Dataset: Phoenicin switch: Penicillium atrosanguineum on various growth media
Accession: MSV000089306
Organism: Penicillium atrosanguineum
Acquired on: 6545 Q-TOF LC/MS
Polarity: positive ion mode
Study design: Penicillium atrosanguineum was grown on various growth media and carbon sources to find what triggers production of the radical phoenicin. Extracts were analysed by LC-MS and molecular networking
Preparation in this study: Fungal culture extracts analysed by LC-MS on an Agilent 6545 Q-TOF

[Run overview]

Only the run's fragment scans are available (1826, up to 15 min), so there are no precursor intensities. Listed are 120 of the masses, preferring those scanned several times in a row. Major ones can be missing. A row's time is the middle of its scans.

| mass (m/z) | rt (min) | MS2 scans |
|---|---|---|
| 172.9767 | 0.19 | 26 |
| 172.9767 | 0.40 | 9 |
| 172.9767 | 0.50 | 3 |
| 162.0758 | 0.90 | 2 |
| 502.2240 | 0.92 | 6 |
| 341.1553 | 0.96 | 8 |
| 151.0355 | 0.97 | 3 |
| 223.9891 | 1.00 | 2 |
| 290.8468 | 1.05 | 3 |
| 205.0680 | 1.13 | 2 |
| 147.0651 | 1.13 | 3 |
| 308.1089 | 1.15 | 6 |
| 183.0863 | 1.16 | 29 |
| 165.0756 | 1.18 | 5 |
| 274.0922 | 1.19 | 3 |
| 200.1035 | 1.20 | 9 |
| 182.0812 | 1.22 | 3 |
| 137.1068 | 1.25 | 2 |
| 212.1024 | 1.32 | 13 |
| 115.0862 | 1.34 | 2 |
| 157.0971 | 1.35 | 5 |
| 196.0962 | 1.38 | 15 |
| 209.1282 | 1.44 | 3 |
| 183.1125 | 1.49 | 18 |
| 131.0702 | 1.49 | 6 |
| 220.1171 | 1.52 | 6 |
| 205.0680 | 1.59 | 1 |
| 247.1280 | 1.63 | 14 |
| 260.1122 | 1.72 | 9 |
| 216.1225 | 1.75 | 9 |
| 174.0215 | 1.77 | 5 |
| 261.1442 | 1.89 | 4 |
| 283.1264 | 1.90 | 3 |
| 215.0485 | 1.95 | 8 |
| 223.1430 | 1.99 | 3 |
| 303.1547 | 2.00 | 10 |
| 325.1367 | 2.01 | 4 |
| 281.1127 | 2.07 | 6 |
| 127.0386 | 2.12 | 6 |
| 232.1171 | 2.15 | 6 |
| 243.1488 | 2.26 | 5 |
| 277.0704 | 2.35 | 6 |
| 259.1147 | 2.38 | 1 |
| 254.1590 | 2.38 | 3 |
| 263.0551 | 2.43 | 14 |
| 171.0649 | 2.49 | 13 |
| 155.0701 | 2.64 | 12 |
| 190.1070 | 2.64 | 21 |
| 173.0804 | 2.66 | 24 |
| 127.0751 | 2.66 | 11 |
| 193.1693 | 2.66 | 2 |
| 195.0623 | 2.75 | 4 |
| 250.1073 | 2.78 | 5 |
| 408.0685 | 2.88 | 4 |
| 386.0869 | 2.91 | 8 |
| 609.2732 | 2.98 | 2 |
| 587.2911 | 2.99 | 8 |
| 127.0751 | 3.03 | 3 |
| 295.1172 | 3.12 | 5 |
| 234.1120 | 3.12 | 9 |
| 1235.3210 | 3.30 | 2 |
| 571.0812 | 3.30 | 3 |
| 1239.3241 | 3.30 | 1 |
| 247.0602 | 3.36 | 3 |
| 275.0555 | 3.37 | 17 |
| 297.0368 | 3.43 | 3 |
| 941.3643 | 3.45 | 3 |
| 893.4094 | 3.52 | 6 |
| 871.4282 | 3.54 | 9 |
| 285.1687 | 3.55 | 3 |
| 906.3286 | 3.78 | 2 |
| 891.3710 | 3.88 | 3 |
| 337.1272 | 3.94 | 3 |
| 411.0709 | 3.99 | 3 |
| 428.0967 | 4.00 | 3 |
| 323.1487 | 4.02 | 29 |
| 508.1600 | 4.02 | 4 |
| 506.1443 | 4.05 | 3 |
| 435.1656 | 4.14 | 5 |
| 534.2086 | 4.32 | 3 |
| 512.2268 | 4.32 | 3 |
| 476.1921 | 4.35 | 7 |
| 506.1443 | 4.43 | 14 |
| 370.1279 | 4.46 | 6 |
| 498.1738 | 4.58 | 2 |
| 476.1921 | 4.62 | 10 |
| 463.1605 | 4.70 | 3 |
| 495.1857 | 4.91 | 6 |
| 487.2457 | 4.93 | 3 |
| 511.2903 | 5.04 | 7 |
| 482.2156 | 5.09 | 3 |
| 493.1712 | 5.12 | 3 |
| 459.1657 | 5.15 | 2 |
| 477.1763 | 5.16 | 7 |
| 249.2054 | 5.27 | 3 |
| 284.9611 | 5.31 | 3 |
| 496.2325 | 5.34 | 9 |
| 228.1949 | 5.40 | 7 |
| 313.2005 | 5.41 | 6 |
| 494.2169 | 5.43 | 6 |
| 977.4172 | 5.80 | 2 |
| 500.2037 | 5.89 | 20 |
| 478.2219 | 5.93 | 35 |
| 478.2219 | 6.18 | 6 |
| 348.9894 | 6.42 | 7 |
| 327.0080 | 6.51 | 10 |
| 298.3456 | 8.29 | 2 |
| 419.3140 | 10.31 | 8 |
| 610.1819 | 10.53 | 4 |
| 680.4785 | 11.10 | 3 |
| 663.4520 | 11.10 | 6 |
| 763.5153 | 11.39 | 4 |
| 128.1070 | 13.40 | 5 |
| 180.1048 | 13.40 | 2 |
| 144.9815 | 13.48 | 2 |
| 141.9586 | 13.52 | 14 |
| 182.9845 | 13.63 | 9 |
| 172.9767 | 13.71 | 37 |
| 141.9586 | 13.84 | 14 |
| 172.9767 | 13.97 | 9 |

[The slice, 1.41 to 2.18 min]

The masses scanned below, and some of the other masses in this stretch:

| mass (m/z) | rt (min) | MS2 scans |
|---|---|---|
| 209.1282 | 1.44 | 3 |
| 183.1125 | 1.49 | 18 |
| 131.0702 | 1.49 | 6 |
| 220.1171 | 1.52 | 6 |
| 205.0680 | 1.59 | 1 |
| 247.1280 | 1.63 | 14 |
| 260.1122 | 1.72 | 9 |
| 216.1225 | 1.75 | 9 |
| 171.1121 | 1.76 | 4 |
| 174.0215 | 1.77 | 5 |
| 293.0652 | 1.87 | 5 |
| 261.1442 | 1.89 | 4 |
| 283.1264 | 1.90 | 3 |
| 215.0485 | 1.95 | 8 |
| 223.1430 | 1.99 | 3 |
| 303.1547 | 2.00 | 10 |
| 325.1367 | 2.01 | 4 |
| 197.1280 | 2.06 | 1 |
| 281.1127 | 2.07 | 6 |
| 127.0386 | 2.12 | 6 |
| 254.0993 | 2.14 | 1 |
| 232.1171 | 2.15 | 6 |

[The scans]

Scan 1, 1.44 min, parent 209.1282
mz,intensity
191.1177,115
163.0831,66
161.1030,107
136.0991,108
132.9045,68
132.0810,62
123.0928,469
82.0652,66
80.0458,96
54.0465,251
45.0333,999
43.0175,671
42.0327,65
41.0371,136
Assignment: The ion is C11H17N2O2+. (p = 0.93).
Assigned peaks:
42.0327 = C2H4N+
43.0175 = C2H3O+
45.0333 = C2H5O+
82.0652 = C5H8N+
132.0810 = C9H10N+ (loss of C2H7NO2)
136.0991 = C8H12N2+•
191.1177 = C11H15N2O+ (loss of H2O)

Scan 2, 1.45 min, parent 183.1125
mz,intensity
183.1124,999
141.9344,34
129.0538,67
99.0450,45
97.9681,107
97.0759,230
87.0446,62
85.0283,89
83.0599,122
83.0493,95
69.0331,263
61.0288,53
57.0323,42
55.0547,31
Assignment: The ion is C9H15N2O2+. (p = 0.97).
Assigned peaks:
55.0547 = C4H7+
57.0323 = C3H5O+
61.0288 = C2H5O2+
69.0331 = C4H5O+
83.0493 = C5H7O+
83.0599 = C4H7N2+
85.0283 = C4H5O2+ (loss of C5H10N2)
87.0446 = C4H7O2+ (loss of C5H8N2)
97.0759 = C5H9N2+ (loss of C4H6O2)
99.0450 = C5H7O2+ (loss of C4H8N2)
183.1124 = precursor

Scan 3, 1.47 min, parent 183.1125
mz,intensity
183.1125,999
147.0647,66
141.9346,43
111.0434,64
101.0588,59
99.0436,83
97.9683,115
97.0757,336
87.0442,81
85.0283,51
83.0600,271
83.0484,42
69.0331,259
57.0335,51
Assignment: The ion is C9H15N2O2+. (p = 0.97).
Assigned peaks:
57.0335 = C3H5O+
69.0331 = C4H5O+
83.0484 = C5H7O+
83.0600 = C4H7N2+
85.0283 = C4H5O2+ (loss of C5H10N2)
87.0442 = C4H7O2+ (loss of C5H8N2)
97.0757 = C5H9N2+ (loss of C4H6O2)
99.0436 = C5H7O2+ (loss of C4H8N2)
101.0588 = C5H9O2+ (loss of C4H6N2)
111.0434 = C6H7O2+ (loss of C3H8N2)
183.1125 = precursor

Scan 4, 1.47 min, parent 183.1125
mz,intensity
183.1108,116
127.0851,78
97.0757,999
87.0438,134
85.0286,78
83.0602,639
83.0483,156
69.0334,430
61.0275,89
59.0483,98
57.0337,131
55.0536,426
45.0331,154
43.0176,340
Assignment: The ion is C9H15N2O2+. (p = 0.97).
Assigned peaks:
43.0176 = C2H3O+
45.0331 = C2H5O+
55.0536 = C4H7+
57.0337 = C3H5O+
59.0483 = C3H7O+
61.0275 = C2H5O2+
69.0334 = C4H5O+
83.0483 = C5H7O+
83.0602 = C4H7N2+
85.0286 = C4H5O2+ (loss of C5H10N2)
87.0438 = C4H7O2+ (loss of C5H8N2)
97.0757 = C5H9N2+ (loss of C4H6O2)
183.1108 = precursor

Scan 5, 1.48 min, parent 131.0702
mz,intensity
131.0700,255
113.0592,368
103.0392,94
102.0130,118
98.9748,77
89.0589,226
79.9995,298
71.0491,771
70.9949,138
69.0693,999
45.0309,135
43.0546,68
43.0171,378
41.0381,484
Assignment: Putatively Mevalolactone (C6H10O3, [M+H]+): C1(C)(O)CCOC(=O)C1.
Assigned peaks:
41.0381 = C3H5+ (loss of C3H6O3)
43.0171 = C2H3O+ (loss of C4H8O2)
43.0546 = C3H7+ (loss of C3H4O3)
69.0693 = C5H9+ (loss of CH2O3)
71.0491 = C4H7O+ (loss of C2H4O2)
89.0589 = C4H9O2+ (loss of C2H2O)
103.0392 = C4H7O3+ (loss of C2H4)
113.0592 = C6H9O2+ (loss of H2O)
131.0700 = precursor

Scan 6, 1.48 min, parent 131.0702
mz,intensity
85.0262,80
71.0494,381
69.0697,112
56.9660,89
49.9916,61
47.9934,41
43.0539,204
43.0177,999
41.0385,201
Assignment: Neutral formula C6H10O3 ([M+H]+); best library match Mevalolactone, SMILES CC1(O)CCOC(=O)C1.
Assigned peaks:
41.0385 = C3H5+ (loss of C3H6O3)
43.0177 = C2H3O+ (loss of C4H8O2)
43.0539 = C3H7+ (loss of C3H4O3)
69.0697 = C5H9+ (loss of CH2O3)
71.0494 = C4H7O+ (loss of C2H4O2)

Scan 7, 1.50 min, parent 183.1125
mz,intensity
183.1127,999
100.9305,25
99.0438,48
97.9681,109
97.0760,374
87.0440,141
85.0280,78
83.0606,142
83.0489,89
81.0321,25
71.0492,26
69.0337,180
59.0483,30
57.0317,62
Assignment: The ion is C9H15N2O2+. (p = 0.97).
Assigned peaks:
59.0483 = C3H7O+
69.0337 = C4H5O+
71.0492 = C4H7O+
83.0489 = C5H7O+
83.0606 = C4H7N2+
85.0280 = C4H5O2+ (loss of C5H10N2)
87.0440 = C4H7O2+ (loss of C5H8N2)
97.0760 = C5H9N2+ (loss of C4H6O2)
99.0438 = C5H7O2+ (loss of C4H8N2)
183.1127 = precursor

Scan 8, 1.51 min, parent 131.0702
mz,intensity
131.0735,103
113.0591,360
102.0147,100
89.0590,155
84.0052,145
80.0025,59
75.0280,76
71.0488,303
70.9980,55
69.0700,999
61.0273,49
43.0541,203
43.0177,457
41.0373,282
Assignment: Neutral formula C6H10O3 ([M+H]+); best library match Mevalolactone, SMILES O=C1CC(C)(O)CCO1.
Assigned peaks:
43.0177 = C2H3O+ (loss of C4H8O2)
43.0541 = C3H7+ (loss of C3H4O3)
69.0700 = C5H9+ (loss of CH2O3)
71.0488 = C4H7O+ (loss of C2H4O2)
89.0590 = C4H9O2+ (loss of C2H2O)
113.0591 = C6H9O2+ (loss of H2O)

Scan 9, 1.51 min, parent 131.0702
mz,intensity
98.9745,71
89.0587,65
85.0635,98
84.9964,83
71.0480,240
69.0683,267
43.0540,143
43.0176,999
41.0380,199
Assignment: [M+H]+ of Mevalolactone (C6H10O3); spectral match. CC1(O)CCOC(=O)C1.
Assigned peaks:
41.0380 = C3H5+ (loss of C3H6O3)
43.0176 = C2H3O+ (loss of C4H8O2)
43.0540 = C3H7+ (loss of C3H4O3)
71.0480 = C4H7O+ (loss of C2H4O2)
89.0587 = C4H9O2+ (loss of C2H2O)

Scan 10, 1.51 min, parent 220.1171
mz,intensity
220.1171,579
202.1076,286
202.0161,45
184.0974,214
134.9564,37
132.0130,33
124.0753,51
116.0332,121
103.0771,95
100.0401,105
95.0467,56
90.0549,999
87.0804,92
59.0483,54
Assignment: Neutral formula C9H17NO5 ([M+H]+); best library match pantothenic acid, SMILES CC(C)(CO)C(O)C(=O)NCCC(=O)O.
Assigned peaks:
59.0483 = C3H7O+
87.0804 = C5H11O+
90.0549 = C3H8NO2+
100.0401 = C4H6NO2+
116.0332 = C4H6NO3+ (piece *C(=O)NCCC(=O)O)
124.0753 = C7H10NO+
184.0974 = C9H14NO3+ (loss of 2 H2O)
202.1076 = C9H16NO4+ (loss of H2O)
220.1171 = precursor

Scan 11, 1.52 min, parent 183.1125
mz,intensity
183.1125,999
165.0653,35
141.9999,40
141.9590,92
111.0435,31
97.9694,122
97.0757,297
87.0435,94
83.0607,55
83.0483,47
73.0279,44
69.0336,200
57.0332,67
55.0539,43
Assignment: The ion is C9H15N2O2+. (p = 0.97).
Assigned peaks:
55.0539 = C4H7+
57.0332 = C3H5O+
69.0336 = C4H5O+
73.0279 = C3H5O2+
83.0483 = C5H7O+
83.0607 = C4H7N2+
87.0435 = C4H7O2+ (loss of C5H8N2)
97.0757 = C5H9N2+ (loss of C4H6O2)
111.0435 = C6H7O2+ (loss of C3H8N2)
183.1125 = precursor

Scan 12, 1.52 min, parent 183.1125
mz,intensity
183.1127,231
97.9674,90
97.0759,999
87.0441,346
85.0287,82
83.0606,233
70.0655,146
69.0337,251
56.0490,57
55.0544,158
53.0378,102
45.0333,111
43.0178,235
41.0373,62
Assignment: Tentative composition C9H15N2O2+. (p = 0.83).
Assigned peaks:
43.0178 = C2H3O+
45.0333 = C2H5O+
53.0378 = C4H5+
55.0544 = C4H7+
56.0490 = C3H6N+
69.0337 = C4H5O+
70.0655 = C4H8N+
83.0606 = C4H7N2+
85.0287 = C4H5O2+ (loss of C5H10N2)
87.0441 = C4H7O2+ (loss of C5H8N2)
97.0759 = C5H9N2+ (loss of C4H6O2)
183.1127 = precursor

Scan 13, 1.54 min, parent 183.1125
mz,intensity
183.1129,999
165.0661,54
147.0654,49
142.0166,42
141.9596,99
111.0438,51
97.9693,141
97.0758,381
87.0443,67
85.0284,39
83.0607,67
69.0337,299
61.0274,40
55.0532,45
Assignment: The ion is C9H15N2O2+. (p = 0.97).
Assigned peaks:
55.0532 = C4H7+
61.0274 = C2H5O2+
69.0337 = C4H5O+
83.0607 = C4H7N2+
85.0284 = C4H5O2+ (loss of C5H10N2)
87.0443 = C4H7O2+ (loss of C5H8N2)
97.0758 = C5H9N2+ (loss of C4H6O2)
111.0438 = C6H7O2+ (loss of C3H8N2)
183.1129 = precursor

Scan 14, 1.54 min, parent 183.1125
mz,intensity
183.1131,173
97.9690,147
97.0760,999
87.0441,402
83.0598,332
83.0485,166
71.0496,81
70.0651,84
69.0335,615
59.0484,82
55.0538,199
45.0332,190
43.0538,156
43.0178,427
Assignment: The ion is C9H15N2O2+. (p = 0.97).
Assigned peaks:
43.0178 = C2H3O+
43.0538 = C3H7+
45.0332 = C2H5O+
55.0538 = C4H7+
59.0484 = C3H7O+
69.0335 = C4H5O+
70.0651 = C4H8N+
71.0496 = C4H7O+
83.0485 = C5H7O+
83.0598 = C4H7N2+
87.0441 = C4H7O2+ (loss of C5H8N2)
97.0760 = C5H9N2+ (loss of C4H6O2)
183.1131 = precursor

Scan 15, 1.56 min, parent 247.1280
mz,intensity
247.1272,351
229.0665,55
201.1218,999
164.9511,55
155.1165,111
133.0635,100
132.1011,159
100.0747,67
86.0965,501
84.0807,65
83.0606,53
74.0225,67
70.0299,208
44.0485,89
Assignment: Ion C10H19N2O5+, likely [M+H]+ of C10H18N2O5; structure open. (p = 0.96).
Possible structures for C10H18N2O5 [M+H]+ (probability):
beta-Aspartylleucine, CC(C)CC(NC(=O)CC(N)C(=O)O)C(=O)O (0.43)
Asp-Ile, CCC(C)C(NC(=O)C(N)CC(=O)O)C(=O)O (0.03)
something else (0.54)
Assigned peaks:
44.0485 = C2H6N+
74.0225 = C2H4NO2+
83.0606 = C4H7N2+
84.0807 = C5H10N+
86.0965 = C5H12N+
100.0747 = C5H10NO+
132.1011 = C6H14NO2+
133.0635 = C9H9O+
155.1165 = C8H15N2O+ (loss of C2H4O4)
201.1218 = C9H17N2O3+ (loss of CH2O2)
247.1272 = precursor

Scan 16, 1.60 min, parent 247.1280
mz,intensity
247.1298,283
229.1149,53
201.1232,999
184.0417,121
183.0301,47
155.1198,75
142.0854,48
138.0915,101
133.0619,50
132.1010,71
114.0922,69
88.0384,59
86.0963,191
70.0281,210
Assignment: Ion C10H19N2O5+, likely [M+H]+ of C10H18N2O5; structure open. (p = 0.94).
Possible structures for C10H18N2O5 [M+H]+ (probability):
beta-Aspartylleucine, CC(C)CC(NC(=O)CC(N)C(=O)O)C(=O)O (0.43)
Asp-Ile, CCC(C)C(NC(=O)C(N)CC(=O)O)C(=O)O (0.03)
something else (0.54)
Assigned peaks:
70.0281 = C3H4NO+
86.0963 = C5H12N+
88.0384 = C3H6NO2+
114.0922 = C6H12NO+
132.1010 = C6H14NO2+
138.0915 = C8H12NO+
142.0854 = C7H12NO2+
201.1232 = C9H17N2O3+ (loss of CH2O2)
247.1298 = precursor

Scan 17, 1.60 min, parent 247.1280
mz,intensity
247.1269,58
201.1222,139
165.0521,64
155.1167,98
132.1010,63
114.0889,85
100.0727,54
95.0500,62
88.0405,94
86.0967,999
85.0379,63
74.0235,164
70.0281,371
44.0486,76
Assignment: Ion C10H19N2O5+, likely [M+H]+ of C10H18N2O5; structure open. (p = 0.96).
Possible structures for C10H18N2O5 [M+H]+ (probability):
beta-Aspartylleucine, CC(C)CC(NC(=O)CC(N)C(=O)O)C(=O)O (0.43)
Asp-Ile, CCC(C)C(NC(=O)C(N)CC(=O)O)C(=O)O (0.03)
something else (0.54)
Assigned peaks:
44.0486 = C2H6N+
70.0281 = C3H4NO+
74.0235 = C2H4NO2+
86.0967 = C5H12N+
95.0500 = C6H7O+
132.1010 = C6H14NO2+
155.1167 = C8H15N2O+ (loss of C2H4O4)
201.1222 = C9H17N2O3+ (loss of CH2O2)
247.1269 = precursor

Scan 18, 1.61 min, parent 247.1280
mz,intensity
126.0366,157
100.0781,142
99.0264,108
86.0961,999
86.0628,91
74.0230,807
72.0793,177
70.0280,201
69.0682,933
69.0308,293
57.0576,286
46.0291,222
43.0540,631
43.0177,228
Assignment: Ion C10H19N2O5+, likely [M+H]+ of C10H18N2O5; structure open. (p = 0.91).
Possible structures for C10H18N2O5 [M+H]+ (probability):
beta-Aspartylleucine, CC(C)CC(NC(=O)CC(N)C(=O)O)C(=O)O (0.38)
Leu-Asp, CC(C)CC(N)C(=O)NC(CC(=O)O)C(=O)O (0.04)
something else (0.58)
Assigned peaks:
43.0177 = C2H3O+
43.0540 = C3H7+
46.0291 = CH4NO+
70.0280 = C3H4NO+
74.0230 = C2H4NO2+
86.0961 = C5H12N+

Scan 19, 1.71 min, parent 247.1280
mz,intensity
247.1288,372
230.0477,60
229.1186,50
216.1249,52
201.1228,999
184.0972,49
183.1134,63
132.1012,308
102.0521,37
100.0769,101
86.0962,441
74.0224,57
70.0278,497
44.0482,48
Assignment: Ion C10H19N2O5+, likely [M+H]+ of C10H18N2O5; structure open. (p = 0.96).
Possible structures for C10H18N2O5 [M+H]+ (probability):
beta-Aspartylleucine, CC(C)CC(NC(=O)CC(N)C(=O)O)C(=O)O (0.43)
Asp-Ile, CCC(C)C(NC(=O)C(N)CC(=O)O)C(=O)O (0.03)
something else (0.54)
Assigned peaks:
70.0278 = C3H4NO+
86.0962 = C5H12N+
132.1012 = C6H14NO2+
183.1134 = C9H15N2O2+ (loss of CH2O2 + H2O)
184.0972 = C9H14NO3+ (loss of CH5NO2)
201.1228 = C9H17N2O3+ (loss of CH2O2)
229.1186 = C10H17N2O4+ (loss of H2O)
247.1288 = precursor

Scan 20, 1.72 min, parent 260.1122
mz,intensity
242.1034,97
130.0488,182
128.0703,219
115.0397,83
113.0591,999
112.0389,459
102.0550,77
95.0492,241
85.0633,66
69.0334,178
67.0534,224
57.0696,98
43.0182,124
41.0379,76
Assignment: Tentative composition C11H18NO6+. (p = 0.73).
Assigned peaks:
41.0379 = C3H5+
43.0182 = C2H3O+
57.0696 = C4H9+
67.0534 = C5H7+
69.0334 = C4H5O+
95.0492 = C6H7O+
102.0550 = C4H8NO2+
112.0389 = C5H6NO2+
113.0591 = C6H9O2+
115.0397 = C5H7O3+
128.0703 = C6H10NO2+
130.0488 = C5H8NO3+
242.1034 = C11H16NO5+ (loss of H2O)

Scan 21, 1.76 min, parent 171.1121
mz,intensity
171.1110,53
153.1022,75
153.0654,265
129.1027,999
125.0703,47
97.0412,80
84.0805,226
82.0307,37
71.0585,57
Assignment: Ion C8H15N2O2+, likely [M+H]+ of C8H14N2O2; structure open. (p = 0.91).
Possible structures (probability):
N-(2-oxoazepan-3-yl)acetamide, CC(=O)NC1CCCCNC1=O as [M+H]+ (0.35)
N-[(3R)-1-methyl-2-oxopiperidin-3-yl]acetamide, CC(=O)NC1CCCN(C)C1=O as [M+H]+ (0.13)
N-alpha-acetyllysine, CC(=O)NC(CCCCN)C(=O)O as [M+H-H2O]+ (0.07)
something else (0.45)
Assigned peaks:
84.0805 = C5H10N+ (loss of C3H5NO2)
125.0703 = C6H9N2O+ (loss of C2H6O)
129.1027 = C6H13N2O+ (loss of C2H2O)
153.1022 = C8H13N2O+ (loss of H2O)
171.1110 = precursor

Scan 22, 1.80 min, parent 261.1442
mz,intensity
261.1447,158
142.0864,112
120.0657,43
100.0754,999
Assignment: Ion C11H21N2O5+, likely [M+H]+ of C11H20N2O5; structure open. (p = 0.97).
Possible structures for C11H20N2O5 [M+H]+ (probability):
CC(=O)NCCCCC(=O)NC(C(=O)O)C(C)O (in silico) (0.21)
something else (0.79)
Assigned peaks:
100.0754 = C5H10NO+
120.0657 = C4H10NO3+
142.0864 = C7H12NO2+
261.1447 = precursor

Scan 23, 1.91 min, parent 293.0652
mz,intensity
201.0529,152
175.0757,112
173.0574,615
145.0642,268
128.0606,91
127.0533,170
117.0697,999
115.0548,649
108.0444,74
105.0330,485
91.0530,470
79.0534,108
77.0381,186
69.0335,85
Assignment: Ion C14H13O7+, likely [M+H]+ of C14H12O7; structure open. (p = 0.95).
Assigned peaks:
69.0335 = C4H5O+
77.0381 = C6H5+
79.0534 = C6H7+
91.0530 = C7H7+
105.0330 = C7H5O+
115.0548 = C9H7+
117.0697 = C9H9+
127.0533 = C10H7+
145.0642 = C10H9O+
175.0757 = C11H11O2+

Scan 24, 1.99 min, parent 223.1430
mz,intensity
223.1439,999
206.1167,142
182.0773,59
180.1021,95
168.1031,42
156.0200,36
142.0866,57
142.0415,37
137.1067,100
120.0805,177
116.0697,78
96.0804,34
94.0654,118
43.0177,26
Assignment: The ion is C12H19N2O2+. (p = 0.99).
Assigned peaks:
43.0177 = C2H3O+
94.0654 = C6H8N+
96.0804 = C6H10N+
116.0697 = C5H10NO2+
120.0805 = C8H10N+
137.1067 = C8H13N2+ (loss of C4H6O2)
142.0866 = C7H12NO2+ (loss of C5H7N)
180.1021 = C10H14NO2+ (loss of C2H5N)
206.1167 = C12H16NO2+ (loss of NH3)
223.1439 = precursor

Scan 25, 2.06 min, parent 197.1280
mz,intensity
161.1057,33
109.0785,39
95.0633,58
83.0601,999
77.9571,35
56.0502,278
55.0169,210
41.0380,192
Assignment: Ion C10H17N2O2+, likely [M+H]+ of C10H16N2O2; structure open. (p = 0.98). Likely class: Carboxylic acids and derivatives.
Assigned peaks:
41.0380 = C3H5+
55.0169 = C3H3O+
56.0502 = C3H6N+
83.0601 = C4H7N2+

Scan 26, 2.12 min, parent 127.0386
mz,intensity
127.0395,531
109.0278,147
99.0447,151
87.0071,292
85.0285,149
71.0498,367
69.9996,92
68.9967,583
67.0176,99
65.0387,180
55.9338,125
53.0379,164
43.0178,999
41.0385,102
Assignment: The ion is C6H7O3+. (p = 0.99).
Assigned peaks:
41.0385 = C3H5+ (loss of C3H2O3)
43.0178 = C2H3O+ (loss of C4H4O2)
53.0379 = C4H5+ (loss of C2H2O3)
65.0387 = C5H5+ (loss of CH2O3)
67.0176 = C4H3O+ (loss of C2H4O2)
68.9967 = C3HO2+ (loss of C3H6O)
71.0498 = C4H7O+ (loss of C2O2)
85.0285 = C4H5O2+ (loss of C2H2O)
87.0071 = C3H3O3+ (loss of C3H4)
99.0447 = C5H7O2+ (loss of CO)
109.0278 = C6H5O2+ (loss of H2O)
127.0395 = precursor

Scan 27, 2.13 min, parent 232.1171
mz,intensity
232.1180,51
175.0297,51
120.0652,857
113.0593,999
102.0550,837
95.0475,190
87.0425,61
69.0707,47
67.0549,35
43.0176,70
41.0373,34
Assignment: Ion C10H18NO5+, likely [M+H]+ of C10H17NO5; structure open. (p = 0.94).
Possible structures for C10H17NO5 [M+H]+ (probability):
CC(=CC(=O)N(O)CCCC(=O)O)CCO (in silico) (0.21)
something else (0.79)
Assigned peaks:
43.0176 = C2H3O+
69.0707 = C5H9+
102.0550 = C4H8NO2+
113.0593 = C6H9O2+
120.0652 = C4H10NO3+
232.1180 = precursor

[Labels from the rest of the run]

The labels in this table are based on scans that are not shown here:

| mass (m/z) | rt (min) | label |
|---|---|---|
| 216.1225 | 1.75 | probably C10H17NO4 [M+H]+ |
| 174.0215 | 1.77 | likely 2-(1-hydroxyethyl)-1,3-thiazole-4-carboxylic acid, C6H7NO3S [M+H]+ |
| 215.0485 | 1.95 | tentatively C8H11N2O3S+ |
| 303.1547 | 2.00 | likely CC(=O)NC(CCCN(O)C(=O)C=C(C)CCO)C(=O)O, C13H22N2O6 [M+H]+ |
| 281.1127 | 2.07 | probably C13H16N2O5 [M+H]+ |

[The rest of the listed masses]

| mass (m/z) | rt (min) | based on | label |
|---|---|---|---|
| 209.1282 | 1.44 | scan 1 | C11H17N2O2+ |
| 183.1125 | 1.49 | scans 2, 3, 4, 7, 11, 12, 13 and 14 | C9H15N2O2+ |
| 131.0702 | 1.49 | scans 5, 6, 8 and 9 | putatively Mevalolactone, C6H10O3 [M+H]+ |
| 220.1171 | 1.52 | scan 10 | putatively pantothenic acid, C9H17NO5 [M+H]+ |
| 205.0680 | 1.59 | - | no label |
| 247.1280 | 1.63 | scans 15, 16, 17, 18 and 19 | probably C10H18N2O5 [M+H]+ |
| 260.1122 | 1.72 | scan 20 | tentatively C11H18NO6+ |
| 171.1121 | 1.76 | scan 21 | probably C8H14N2O2 [M+H]+ |
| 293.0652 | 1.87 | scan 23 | probably C14H12O7 [M+H]+ |
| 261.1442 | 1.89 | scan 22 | probably C11H20N2O5 [M+H]+ |
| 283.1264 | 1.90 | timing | probably [M+Na]+ of the molecule that gives 261.1442 (C11H20N2O5) |
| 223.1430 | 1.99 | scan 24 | C12H19N2O2+ |
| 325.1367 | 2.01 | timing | probably [M+Na]+ of the molecule that gives 303.1547 (likely CC(=O)NC(CCCN(O)C(=O)C=C(C)CCO)C(=O)O) |
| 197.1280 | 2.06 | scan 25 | probably C10H16N2O2 [M+H]+ |
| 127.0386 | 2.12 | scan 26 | C6H7O3+ |
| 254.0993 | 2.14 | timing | probably [M+Na]+ of the molecule that gives 232.1171 (C10H17NO5) |
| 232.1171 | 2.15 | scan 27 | probably C10H17NO5 [M+H]+ |

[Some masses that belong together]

- At 1.89 min, 2 masses probably come from one molecule, C11H20N2O5: 261.1442 [M+H]+ and 283.1264 [M+Na]+.
- At 2.00 min, 2 masses probably come from one molecule, likely CC(=O)NC(CCCN(O)C(=O)C=C(C)CCO)C(=O)O (C13H22N2O6): 303.1547 [M+H]+ and 325.1367 [M+Na]+.
- At 2.15 min, 2 masses probably come from one molecule, C10H17NO5: 232.1171 [M+H]+ and 254.0993 [M+Na]+.